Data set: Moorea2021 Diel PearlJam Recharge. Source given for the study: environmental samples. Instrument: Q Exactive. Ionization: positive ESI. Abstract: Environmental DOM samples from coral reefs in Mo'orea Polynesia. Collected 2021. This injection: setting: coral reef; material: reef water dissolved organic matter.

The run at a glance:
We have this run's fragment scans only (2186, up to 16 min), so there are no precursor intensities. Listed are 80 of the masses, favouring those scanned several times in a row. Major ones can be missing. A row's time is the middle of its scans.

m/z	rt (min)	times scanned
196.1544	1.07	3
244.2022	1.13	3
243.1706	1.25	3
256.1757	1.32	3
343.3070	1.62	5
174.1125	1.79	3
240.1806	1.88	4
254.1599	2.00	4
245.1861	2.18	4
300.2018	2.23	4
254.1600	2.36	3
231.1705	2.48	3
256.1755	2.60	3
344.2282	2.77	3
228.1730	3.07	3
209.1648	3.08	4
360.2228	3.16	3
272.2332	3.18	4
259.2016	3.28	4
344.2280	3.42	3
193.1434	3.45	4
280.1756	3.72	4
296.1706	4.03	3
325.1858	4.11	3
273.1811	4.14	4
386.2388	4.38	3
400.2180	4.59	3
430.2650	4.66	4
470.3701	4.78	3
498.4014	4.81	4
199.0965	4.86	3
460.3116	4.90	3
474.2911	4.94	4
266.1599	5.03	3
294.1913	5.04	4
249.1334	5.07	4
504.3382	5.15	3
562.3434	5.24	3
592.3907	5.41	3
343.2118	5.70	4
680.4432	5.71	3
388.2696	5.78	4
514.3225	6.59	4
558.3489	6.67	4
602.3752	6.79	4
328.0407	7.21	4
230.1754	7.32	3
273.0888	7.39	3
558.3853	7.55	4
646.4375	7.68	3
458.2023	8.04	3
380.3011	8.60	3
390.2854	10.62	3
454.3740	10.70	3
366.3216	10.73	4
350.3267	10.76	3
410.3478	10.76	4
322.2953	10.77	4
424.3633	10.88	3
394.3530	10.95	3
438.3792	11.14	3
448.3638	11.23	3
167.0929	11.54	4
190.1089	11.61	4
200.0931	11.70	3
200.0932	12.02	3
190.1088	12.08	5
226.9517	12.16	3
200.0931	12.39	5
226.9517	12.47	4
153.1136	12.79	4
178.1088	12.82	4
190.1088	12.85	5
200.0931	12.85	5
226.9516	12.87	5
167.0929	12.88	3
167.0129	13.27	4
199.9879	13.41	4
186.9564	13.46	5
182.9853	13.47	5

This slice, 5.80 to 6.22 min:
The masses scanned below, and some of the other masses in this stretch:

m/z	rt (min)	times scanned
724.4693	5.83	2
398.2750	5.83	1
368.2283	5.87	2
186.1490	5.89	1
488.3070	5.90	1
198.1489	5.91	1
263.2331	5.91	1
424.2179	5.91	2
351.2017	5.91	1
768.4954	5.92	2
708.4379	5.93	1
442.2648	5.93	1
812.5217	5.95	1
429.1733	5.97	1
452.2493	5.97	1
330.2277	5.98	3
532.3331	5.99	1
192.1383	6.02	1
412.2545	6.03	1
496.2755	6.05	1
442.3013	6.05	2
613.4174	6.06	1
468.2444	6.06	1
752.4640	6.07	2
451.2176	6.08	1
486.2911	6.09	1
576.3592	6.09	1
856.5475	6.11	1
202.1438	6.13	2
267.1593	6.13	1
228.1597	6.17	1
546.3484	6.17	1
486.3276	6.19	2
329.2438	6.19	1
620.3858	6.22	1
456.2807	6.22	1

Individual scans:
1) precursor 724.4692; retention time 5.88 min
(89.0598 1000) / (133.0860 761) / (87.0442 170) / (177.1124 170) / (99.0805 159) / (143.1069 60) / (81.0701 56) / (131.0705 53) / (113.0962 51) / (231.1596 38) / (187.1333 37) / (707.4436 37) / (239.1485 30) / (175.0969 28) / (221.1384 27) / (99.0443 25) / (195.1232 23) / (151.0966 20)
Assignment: Ion formula probably C32H70NO16+. Estimated probability 0.59.
Ranked candidates for C32H66O16 [M+NH4]+:
- 0.11 OCCOCCOCCOCCOCCOCCOCCOCCCCOCCOCCOCCOCCOCCOCCOCCO (in silico)
- 0.04 CCOCCOCCOCCOCCOCCOCCOCCOCCOCCOCCOCCOCCOCCOCCOCCO
- 0.85 other
Annotated peaks:
- m/z 81.0701 C6H9+
- m/z 87.0442 C4H7O2+
- m/z 89.0598 C4H9O2+
- m/z 99.0805 C6H11O+
- m/z 113.0962 C7H13O+
- m/z 131.0705 C6H11O3+
- m/z 133.0860 C6H13O3+
- m/z 143.1069 C8H15O2+
- m/z 177.1124 C8H17O4+

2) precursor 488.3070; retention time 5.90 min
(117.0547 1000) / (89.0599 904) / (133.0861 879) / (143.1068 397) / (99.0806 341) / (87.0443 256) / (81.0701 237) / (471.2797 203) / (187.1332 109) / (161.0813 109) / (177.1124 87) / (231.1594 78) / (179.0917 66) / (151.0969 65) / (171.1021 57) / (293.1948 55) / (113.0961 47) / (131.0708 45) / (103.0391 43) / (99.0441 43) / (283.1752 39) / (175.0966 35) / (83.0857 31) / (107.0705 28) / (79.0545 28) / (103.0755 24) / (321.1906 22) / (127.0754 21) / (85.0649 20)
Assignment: Likely formula C21H42O11 ([M+NH4]+, ion C21H46NO11+). Estimated probability 0.98.
Annotated peaks:
- m/z 81.0701 C6H9+
- m/z 87.0443 C4H7O2+
- m/z 89.0599 C4H9O2+
- m/z 99.0441 C5H7O2+
- m/z 99.0806 C6H11O+
- m/z 103.0391 C4H7O3+
- m/z 113.0961 C7H13O+
- m/z 117.0547 C5H9O3+
- m/z 131.0708 C6H11O3+
- m/z 133.0861 C6H13O3+
- m/z 143.1068 C8H15O2+
- m/z 151.0969 C6H15O4+
- m/z 161.0813 C7H13O4+
- m/z 171.1021 C9H15O3+
- m/z 177.1124 C8H17O4+
- m/z 179.0917 C7H15O5+
- m/z 187.1332 C10H19O3+
- m/z 231.1594 C12H23O4+
- m/z 471.2797 C21H43O11+

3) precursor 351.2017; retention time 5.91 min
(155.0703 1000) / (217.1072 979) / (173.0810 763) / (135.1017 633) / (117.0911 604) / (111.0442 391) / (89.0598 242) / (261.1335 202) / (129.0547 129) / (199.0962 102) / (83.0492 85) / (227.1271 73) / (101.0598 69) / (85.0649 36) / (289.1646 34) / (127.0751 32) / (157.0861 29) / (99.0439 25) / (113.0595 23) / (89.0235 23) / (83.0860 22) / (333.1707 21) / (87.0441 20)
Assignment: Likely formula C16H30O8 ([M+H]+, ion C16H31O8+). Estimated probability 0.99.
Annotated peaks:
- m/z 83.0492 C5H7O+
- m/z 89.0598 C4H9O2+
- m/z 101.0598 C5H9O2+
- m/z 111.0442 C6H7O2+
- m/z 117.0911 C6H13O2+
- m/z 129.0547 C6H9O3+
- m/z 135.1017 C6H15O3+
- m/z 155.0703 C8H11O3+
- m/z 173.0810 C8H13O4+
- m/z 217.1072 C10H17O5+
- m/z 261.1335 C12H21O6+

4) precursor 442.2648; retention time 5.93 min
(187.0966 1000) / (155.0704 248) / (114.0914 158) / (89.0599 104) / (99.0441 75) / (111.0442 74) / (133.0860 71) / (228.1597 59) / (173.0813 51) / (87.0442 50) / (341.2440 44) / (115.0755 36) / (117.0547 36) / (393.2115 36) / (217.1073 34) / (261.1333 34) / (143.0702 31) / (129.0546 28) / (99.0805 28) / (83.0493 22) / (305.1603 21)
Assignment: Likely formula C19H36O10 ([M+NH4]+, ion C19H40NO10+). Estimated probability 0.97.
Annotated peaks:
- m/z 87.0442 C4H7O2+
- m/z 89.0599 C4H9O2+
- m/z 99.0441 C5H7O2+
- m/z 111.0442 C6H7O2+
- m/z 133.0860 C6H13O3+
- m/z 155.0704 C8H11O3+
- m/z 173.0813 C8H13O4+
- m/z 187.0966 C9H15O4+
- m/z 228.1597 C12H22NO3+

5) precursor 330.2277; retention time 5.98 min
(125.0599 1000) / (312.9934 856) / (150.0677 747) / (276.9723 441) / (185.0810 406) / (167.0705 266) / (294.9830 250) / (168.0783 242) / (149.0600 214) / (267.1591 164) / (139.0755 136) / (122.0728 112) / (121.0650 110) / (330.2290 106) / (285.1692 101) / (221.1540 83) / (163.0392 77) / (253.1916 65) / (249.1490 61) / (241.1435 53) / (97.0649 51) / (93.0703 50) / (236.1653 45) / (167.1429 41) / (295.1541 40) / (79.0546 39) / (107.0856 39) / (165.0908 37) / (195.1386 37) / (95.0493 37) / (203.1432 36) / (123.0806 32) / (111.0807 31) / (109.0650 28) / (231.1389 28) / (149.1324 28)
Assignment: Likely formula C17H28O5 ([M+NH4]+, ion C17H32NO5+). This scan alone may not settle the call. Estimated probability 0.88.
Annotated peaks:
- m/z 93.0703 C7H9+
- m/z 97.0649 C6H9O+
- m/z 121.0650 C8H9O+
- m/z 122.0728 C8H10O+•
- m/z 125.0599 C7H9O2+
- m/z 139.0755 C8H11O2+
- m/z 149.0600 C9H9O2+
- m/z 150.0677 C9H10O2+•
- m/z 163.0392 C9H7O3+
- m/z 167.0705 C9H11O3+
- m/z 167.1429 C11H19O+
- m/z 168.0783 C9H12O3+•
- m/z 185.0810 C9H13O4+
- m/z 221.1540 C14H21O2+
- m/z 236.1653 C14H22NO2+
- m/z 241.1435 C13H21O4+
- m/z 249.1490 C15H21O3+
- m/z 267.1591 C15H23O4+
- m/z 285.1692 C15H25O5+
- m/z 330.2290 C17H32NO5+ (precursor)

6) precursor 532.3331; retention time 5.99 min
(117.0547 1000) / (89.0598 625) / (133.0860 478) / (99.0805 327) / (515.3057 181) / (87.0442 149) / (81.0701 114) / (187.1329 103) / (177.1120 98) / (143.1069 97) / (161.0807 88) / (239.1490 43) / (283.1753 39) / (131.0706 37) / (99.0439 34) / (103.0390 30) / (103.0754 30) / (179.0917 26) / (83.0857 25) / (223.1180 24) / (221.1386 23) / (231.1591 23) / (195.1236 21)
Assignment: Likely formula C23H46O12 ([M+NH4]+, ion C23H50NO12+). Estimated probability 0.99.
Annotated peaks:
- m/z 81.0701 C6H9+
- m/z 87.0442 C4H7O2+
- m/z 89.0598 C4H9O2+
- m/z 99.0805 C6H11O+
- m/z 117.0547 C5H9O3+
- m/z 133.0860 C6H13O3+
- m/z 143.1069 C8H15O2+
- m/z 161.0807 C7H13O4+
- m/z 177.1120 C8H17O4+
- m/z 187.1329 C10H19O3+
- m/z 239.1490 C10H23O6+
- m/z 515.3057 C23H47O12+

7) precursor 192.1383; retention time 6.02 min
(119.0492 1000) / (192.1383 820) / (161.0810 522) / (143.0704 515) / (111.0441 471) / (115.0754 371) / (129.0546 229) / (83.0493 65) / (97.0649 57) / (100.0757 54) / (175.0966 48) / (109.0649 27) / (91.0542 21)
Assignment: Composition C12H18NO+; not identified further. Much of the strong signal is not assigned to this ion.

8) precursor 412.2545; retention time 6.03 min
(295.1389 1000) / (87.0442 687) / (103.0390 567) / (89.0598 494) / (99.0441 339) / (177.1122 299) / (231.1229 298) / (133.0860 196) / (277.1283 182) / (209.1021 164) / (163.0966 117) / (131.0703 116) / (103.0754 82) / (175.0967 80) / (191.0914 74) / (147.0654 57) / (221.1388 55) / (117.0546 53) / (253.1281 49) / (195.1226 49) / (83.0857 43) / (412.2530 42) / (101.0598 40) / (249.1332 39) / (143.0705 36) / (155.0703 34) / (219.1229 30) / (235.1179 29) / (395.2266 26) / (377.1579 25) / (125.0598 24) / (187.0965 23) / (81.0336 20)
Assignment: Likely formula C18H34O9 ([M+NH4]+, ion C18H38NO9+). Estimated probability 0.98.
Annotated peaks:
- m/z 83.0857 C6H11+
- m/z 87.0442 C4H7O2+
- m/z 89.0598 C4H9O2+
- m/z 99.0441 C5H7O2+
- m/z 103.0390 C4H7O3+
- m/z 103.0754 C5H11O2+
- m/z 117.0546 C5H9O3+
- m/z 131.0703 C6H11O3+
- m/z 133.0860 C6H13O3+
- m/z 147.0654 C6H11O4+
- m/z 163.0966 C7H15O4+
- m/z 175.0967 C8H15O4+
- m/z 177.1122 C8H17O4+
- m/z 191.0914 C8H15O5+
- m/z 195.1226 C8H19O5+
- m/z 209.1021 C8H17O6+
- m/z 221.1388 C10H21O5+
- m/z 253.1281 C10H21O7+
- m/z 295.1389 C12H23O8+
- m/z 412.2530 C18H38NO9+ (precursor)

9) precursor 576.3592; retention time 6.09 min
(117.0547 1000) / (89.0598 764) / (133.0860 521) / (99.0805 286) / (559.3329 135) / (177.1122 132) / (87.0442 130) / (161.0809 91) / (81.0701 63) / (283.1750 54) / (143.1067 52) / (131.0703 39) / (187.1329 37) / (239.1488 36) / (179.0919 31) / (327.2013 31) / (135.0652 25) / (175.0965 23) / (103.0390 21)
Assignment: Likely formula C25H50O13 ([M+NH4]+, ion C25H54NO13+). Estimated probability 1.00.
Annotated peaks:
- m/z 81.0701 C6H9+
- m/z 87.0442 C4H7O2+
- m/z 89.0598 C4H9O2+
- m/z 99.0805 C6H11O+
- m/z 117.0547 C5H9O3+
- m/z 133.0860 C6H13O3+
- m/z 143.1067 C8H15O2+
- m/z 161.0809 C7H13O4+
- m/z 177.1122 C8H17O4+
- m/z 283.1750 C12H27O7+
- m/z 559.3329 C25H51O13+

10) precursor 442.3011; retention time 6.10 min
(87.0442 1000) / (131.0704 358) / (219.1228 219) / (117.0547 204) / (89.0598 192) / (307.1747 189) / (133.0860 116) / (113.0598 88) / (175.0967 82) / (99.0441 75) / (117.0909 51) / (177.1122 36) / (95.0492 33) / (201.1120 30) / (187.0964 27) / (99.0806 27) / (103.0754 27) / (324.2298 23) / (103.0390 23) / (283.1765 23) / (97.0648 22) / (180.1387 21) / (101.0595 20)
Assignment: Likely formula C20H40O9 ([M+NH4]+, ion C20H44NO9+). Estimated probability 0.94.
Annotated peaks:
- m/z 87.0442 C4H7O2+
- m/z 89.0598 C4H9O2+
- m/z 99.0441 C5H7O2+
- m/z 113.0598 C6H9O2+
- m/z 117.0547 C5H9O3+
- m/z 117.0909 C6H13O2+
- m/z 131.0704 C6H11O3+
- m/z 133.0860 C6H13O3+
- m/z 175.0967 C8H15O4+
- m/z 219.1228 C10H19O5+

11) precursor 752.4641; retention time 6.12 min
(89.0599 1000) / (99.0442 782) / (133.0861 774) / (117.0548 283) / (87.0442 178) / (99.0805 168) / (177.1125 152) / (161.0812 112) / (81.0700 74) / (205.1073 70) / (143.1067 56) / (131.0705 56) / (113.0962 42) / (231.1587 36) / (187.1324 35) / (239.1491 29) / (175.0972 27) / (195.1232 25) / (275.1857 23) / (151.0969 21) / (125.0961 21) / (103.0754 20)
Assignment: Likely formula C33H66O17 ([M+NH4]+, ion C33H70NO17+). Estimated probability 0.88.
Annotated peaks:
- m/z 81.0700 C6H9+
- m/z 87.0442 C4H7O2+
- m/z 89.0599 C4H9O2+
- m/z 99.0442 C5H7O2+
- m/z 99.0805 C6H11O+
- m/z 113.0962 C7H13O+
- m/z 117.0548 C5H9O3+
- m/z 131.0705 C6H11O3+
- m/z 133.0861 C6H13O3+
- m/z 143.1067 C8H15O2+
- m/z 161.0812 C7H13O4+
- m/z 177.1125 C8H17O4+
- m/z 205.1073 C9H17O5+

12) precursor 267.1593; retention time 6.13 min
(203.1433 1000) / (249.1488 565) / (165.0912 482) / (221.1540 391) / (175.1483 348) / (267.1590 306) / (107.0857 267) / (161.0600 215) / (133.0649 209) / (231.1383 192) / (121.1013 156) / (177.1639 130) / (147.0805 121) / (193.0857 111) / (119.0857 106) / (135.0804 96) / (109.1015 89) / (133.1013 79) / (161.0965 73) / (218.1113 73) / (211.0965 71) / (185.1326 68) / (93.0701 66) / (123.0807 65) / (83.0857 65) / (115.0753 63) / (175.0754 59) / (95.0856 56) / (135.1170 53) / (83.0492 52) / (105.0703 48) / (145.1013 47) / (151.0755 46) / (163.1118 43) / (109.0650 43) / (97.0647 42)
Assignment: Composition C15H23O4+; not identified further. Estimated probability 1.00. Likely class: Prenol lipids.
Annotated peaks:
- m/z 83.0492 C5H7O+
- m/z 83.0857 C6H11+
- m/z 93.0701 C7H9+
- m/z 95.0856 C7H11+
- m/z 97.0647 C6H9O+
- m/z 105.0703 C8H9+
- m/z 107.0857 C8H11+
- m/z 109.0650 C7H9O+
- m/z 109.1015 C8H13+
- m/z 115.0753 C6H11O2+
- m/z 119.0857 C9H11+
- m/z 121.1013 C9H13+
- m/z 123.0807 C8H11O+
- m/z 133.0649 C9H9O+
- m/z 133.1013 C10H13+
- m/z 135.0804 C9H11O+
- m/z 135.1170 C10H15+
- m/z 145.1013 C11H13+
- m/z 147.0805 C10H11O+
- m/z 151.0755 C9H11O2+
- m/z 161.0965 C11H13O+
- m/z 163.1118 C11H15O+
- m/z 165.0912 C10H13O2+
- m/z 175.1483 C13H19+
- m/z 177.1639 C13H21+
- m/z 185.1326 C14H17+
- m/z 193.0857 C11H13O3+
- m/z 203.1433 C14H19O+
- m/z 211.0965 C11H15O4+
- m/z 221.1540 C14H21O2+
- m/z 231.1383 C15H19O2+
- m/z 249.1488 C15H21O3+
- m/z 267.1590 C15H23O4+ (precursor)

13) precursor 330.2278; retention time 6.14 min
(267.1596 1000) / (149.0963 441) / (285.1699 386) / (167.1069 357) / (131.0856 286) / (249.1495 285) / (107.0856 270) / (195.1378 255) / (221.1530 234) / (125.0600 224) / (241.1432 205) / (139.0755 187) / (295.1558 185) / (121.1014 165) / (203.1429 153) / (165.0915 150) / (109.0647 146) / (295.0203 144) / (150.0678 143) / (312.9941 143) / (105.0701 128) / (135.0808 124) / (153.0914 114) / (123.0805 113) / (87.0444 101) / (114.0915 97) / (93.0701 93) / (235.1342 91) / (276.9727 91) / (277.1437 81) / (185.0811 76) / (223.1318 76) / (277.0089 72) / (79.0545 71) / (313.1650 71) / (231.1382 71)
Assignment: Likely formula C17H28O5 ([M+NH4]+, ion C17H32NO5+). Estimated probability 0.73.
Annotated peaks:
- m/z 79.0545 C6H7+
- m/z 87.0444 C4H7O2+
- m/z 93.0701 C7H9+
- m/z 105.0701 C8H9+
- m/z 107.0856 C8H11+
- m/z 109.0647 C7H9O+
- m/z 121.1014 C9H13+
- m/z 123.0805 C8H11O+
- m/z 125.0600 C7H9O2+
- m/z 131.0856 C10H11+
- m/z 135.0808 C9H11O+
- m/z 139.0755 C8H11O2+
- m/z 149.0963 C10H13O+
- m/z 150.0678 C9H10O2+•
- m/z 153.0914 C9H13O2+
- m/z 165.0915 C10H13O2+
- m/z 167.1069 C10H15O2+
- m/z 185.0811 C9H13O4+
- m/z 195.1378 C12H19O2+
- m/z 203.1429 C14H19O+
- m/z 221.1530 C14H21O2+
- m/z 231.1382 C15H19O2+
- m/z 241.1432 C13H21O4+
- m/z 249.1495 C15H21O3+
- m/z 267.1596 C15H23O4+
- m/z 285.1699 C15H25O5+

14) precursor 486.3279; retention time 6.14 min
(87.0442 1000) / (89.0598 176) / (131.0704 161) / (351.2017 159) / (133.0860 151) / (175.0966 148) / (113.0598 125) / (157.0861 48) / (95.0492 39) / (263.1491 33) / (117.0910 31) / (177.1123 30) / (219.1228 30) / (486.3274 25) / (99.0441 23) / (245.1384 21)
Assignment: Likely formula C22H44O10 ([M+NH4]+, ion C22H48NO10+). Estimated probability 0.97.
Annotated peaks:
- m/z 87.0442 C4H7O2+
- m/z 89.0598 C4H9O2+
- m/z 113.0598 C6H9O2+
- m/z 131.0704 C6H11O3+
- m/z 133.0860 C6H13O3+
- m/z 157.0861 C8H13O3+
- m/z 175.0966 C8H15O4+
- m/z 486.3274 C22H48NO10+ (precursor)

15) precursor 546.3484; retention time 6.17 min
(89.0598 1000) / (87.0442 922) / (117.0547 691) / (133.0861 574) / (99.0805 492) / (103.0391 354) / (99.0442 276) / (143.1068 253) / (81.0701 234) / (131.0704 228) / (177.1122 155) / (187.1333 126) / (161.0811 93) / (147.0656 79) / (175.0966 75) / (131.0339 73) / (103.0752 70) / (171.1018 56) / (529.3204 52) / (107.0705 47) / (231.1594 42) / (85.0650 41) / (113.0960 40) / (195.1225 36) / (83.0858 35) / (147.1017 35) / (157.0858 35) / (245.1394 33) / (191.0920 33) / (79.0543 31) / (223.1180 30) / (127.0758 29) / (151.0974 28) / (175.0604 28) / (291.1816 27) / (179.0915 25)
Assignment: Likely formula C24H48O12 ([M+NH4]+, ion C24H52NO12+). Estimated probability 0.84.
Ranked candidates:
- 0.16 C=COCCOCCOCCOCCOCCOCCOCCOCCOCCOCCOCCO as [M+NH4]+
- 0.07 C1COCCOCCOCCOCCOCCOCCOCCOCCOCCOCCOCCO1 as [M+NH4]+
- 0.05 NCCOCCOCCOCCOCCOCCOCCOCCOCCOCCOCCOCCO as [M+H]+
- 0.03 C=CCOCC(O)COCCOCCOCCOCCOCCOCCOCCOCCOCCO as [M+NH4]+ (in silico)
- 0.69 other
Annotated peaks:
- m/z 81.0701 C6H9+
- m/z 85.0650 C5H9O+
- m/z 87.0442 C4H7O2+
- m/z 89.0598 C4H9O2+
- m/z 99.0442 C5H7O2+
- m/z 99.0805 C6H11O+
- m/z 103.0391 C4H7O3+
- m/z 103.0752 C5H11O2+
- m/z 107.0705 C4H11O3+
- m/z 113.0960 C7H13O+
- m/z 117.0547 C5H9O3+
- m/z 131.0339 C5H7O4+
- m/z 131.0704 C6H11O3+
- m/z 133.0861 C6H13O3+
- m/z 143.1068 C8H15O2+
- m/z 147.0656 C6H11O4+
- m/z 161.0811 C7H13O4+
- m/z 171.1018 C9H15O3+
- m/z 175.0966 C8H15O4+
- m/z 177.1122 C8H17O4+
- m/z 187.1333 C10H19O3+
- m/z 231.1594 C12H23O4+
- m/z 529.3204 C24H49O12+

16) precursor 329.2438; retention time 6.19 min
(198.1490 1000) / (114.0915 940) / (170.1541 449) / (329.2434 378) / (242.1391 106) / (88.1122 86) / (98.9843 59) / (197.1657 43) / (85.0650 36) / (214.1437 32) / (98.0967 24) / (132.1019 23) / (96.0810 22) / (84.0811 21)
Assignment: Likely formula C17H32N2O4 ([M+H]+, ion C17H33N2O4+). Estimated probability 0.99. Likely class: Fatty Acyls.
Ranked candidates for C17H32N2O4 [M+H]+:
- 0.21 CCCCCNC(=O)CCCCC(=O)NCCCCCC(=O)O (in silico)
- 0.79 other
Annotated peaks:
- m/z 88.1122 C5H14N+
- m/z 114.0915 C6H12NO+
- m/z 170.1541 C10H20NO+
- m/z 197.1657 C11H21N2O+
- m/z 198.1490 C11H20NO2+
- m/z 242.1391 C12H20NO4+
- m/z 329.2434 C17H33N2O4+ (precursor)

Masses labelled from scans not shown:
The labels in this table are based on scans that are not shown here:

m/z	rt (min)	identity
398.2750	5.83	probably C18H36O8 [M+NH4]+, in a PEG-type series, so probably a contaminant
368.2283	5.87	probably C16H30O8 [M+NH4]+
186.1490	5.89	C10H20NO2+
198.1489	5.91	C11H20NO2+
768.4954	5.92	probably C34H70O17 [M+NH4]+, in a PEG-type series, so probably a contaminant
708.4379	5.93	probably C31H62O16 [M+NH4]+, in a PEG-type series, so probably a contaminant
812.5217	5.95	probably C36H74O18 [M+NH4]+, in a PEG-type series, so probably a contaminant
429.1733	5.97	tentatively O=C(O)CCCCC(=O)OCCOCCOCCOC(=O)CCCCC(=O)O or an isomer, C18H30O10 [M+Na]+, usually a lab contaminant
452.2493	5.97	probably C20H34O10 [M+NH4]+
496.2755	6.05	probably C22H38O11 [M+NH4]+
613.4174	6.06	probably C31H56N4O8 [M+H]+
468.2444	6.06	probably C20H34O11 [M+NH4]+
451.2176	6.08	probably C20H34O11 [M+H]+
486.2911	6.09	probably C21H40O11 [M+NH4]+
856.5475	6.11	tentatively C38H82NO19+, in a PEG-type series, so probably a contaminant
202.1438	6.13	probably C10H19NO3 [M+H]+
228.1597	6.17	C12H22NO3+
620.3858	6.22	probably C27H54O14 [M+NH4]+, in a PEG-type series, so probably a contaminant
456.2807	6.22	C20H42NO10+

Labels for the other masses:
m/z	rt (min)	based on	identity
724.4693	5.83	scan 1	tentatively C32H70NO16+, in a PEG-type series, so probably a contaminant
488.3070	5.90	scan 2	probably C21H42O11 [M+NH4]+, in a PEG-type series, so probably a contaminant
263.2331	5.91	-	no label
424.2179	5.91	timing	probably [M+NH4]+ of the molecule that gives 429.1733 (tentatively O=C(O)CCCCC(=O)OCCOCCOCCOC(=O)CCCCC(=O)O or an isomer), usually a lab contaminant
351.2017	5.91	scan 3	probably C16H30O8 [M+H]+
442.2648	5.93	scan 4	probably C19H36O10 [M+NH4]+
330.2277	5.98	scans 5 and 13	probably C17H28O5 [M+NH4]+
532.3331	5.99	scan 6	probably C23H46O12 [M+NH4]+, in a PEG-type series, so probably a contaminant
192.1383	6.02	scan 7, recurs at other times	probably C12H18NO+ (the spectrum may be mixed) (perhaps background, or a peak's tail)
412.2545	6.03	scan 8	probably C18H34O9 [M+NH4]+
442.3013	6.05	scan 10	probably C20H40O9 [M+NH4]+, in a PEG-type series, so probably a contaminant
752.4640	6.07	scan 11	probably C33H66O17 [M+NH4]+, in a PEG-type series, so probably a contaminant
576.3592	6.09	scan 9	probably C25H50O13 [M+NH4]+, in a PEG-type series, so probably a contaminant
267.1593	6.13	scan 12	C15H23O4+
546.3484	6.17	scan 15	probably C24H48O12 [M+NH4]+, in a PEG-type series, so probably a contaminant
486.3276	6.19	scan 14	probably C22H44O10 [M+NH4]+, in a PEG-type series, so probably a contaminant
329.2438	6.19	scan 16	probably C17H32N2O4 [M+H]+

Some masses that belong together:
- At 5.97 min, 2 masses probably come from one molecule, tentatively O=C(O)CCCCC(=O)OCCOCCOCCOC(=O)CCCCC(=O)O or an isomer (C18H30O10), usually a lab contaminant: 429.1733 [M+Na]+ and 424.2179 [M+NH4]+.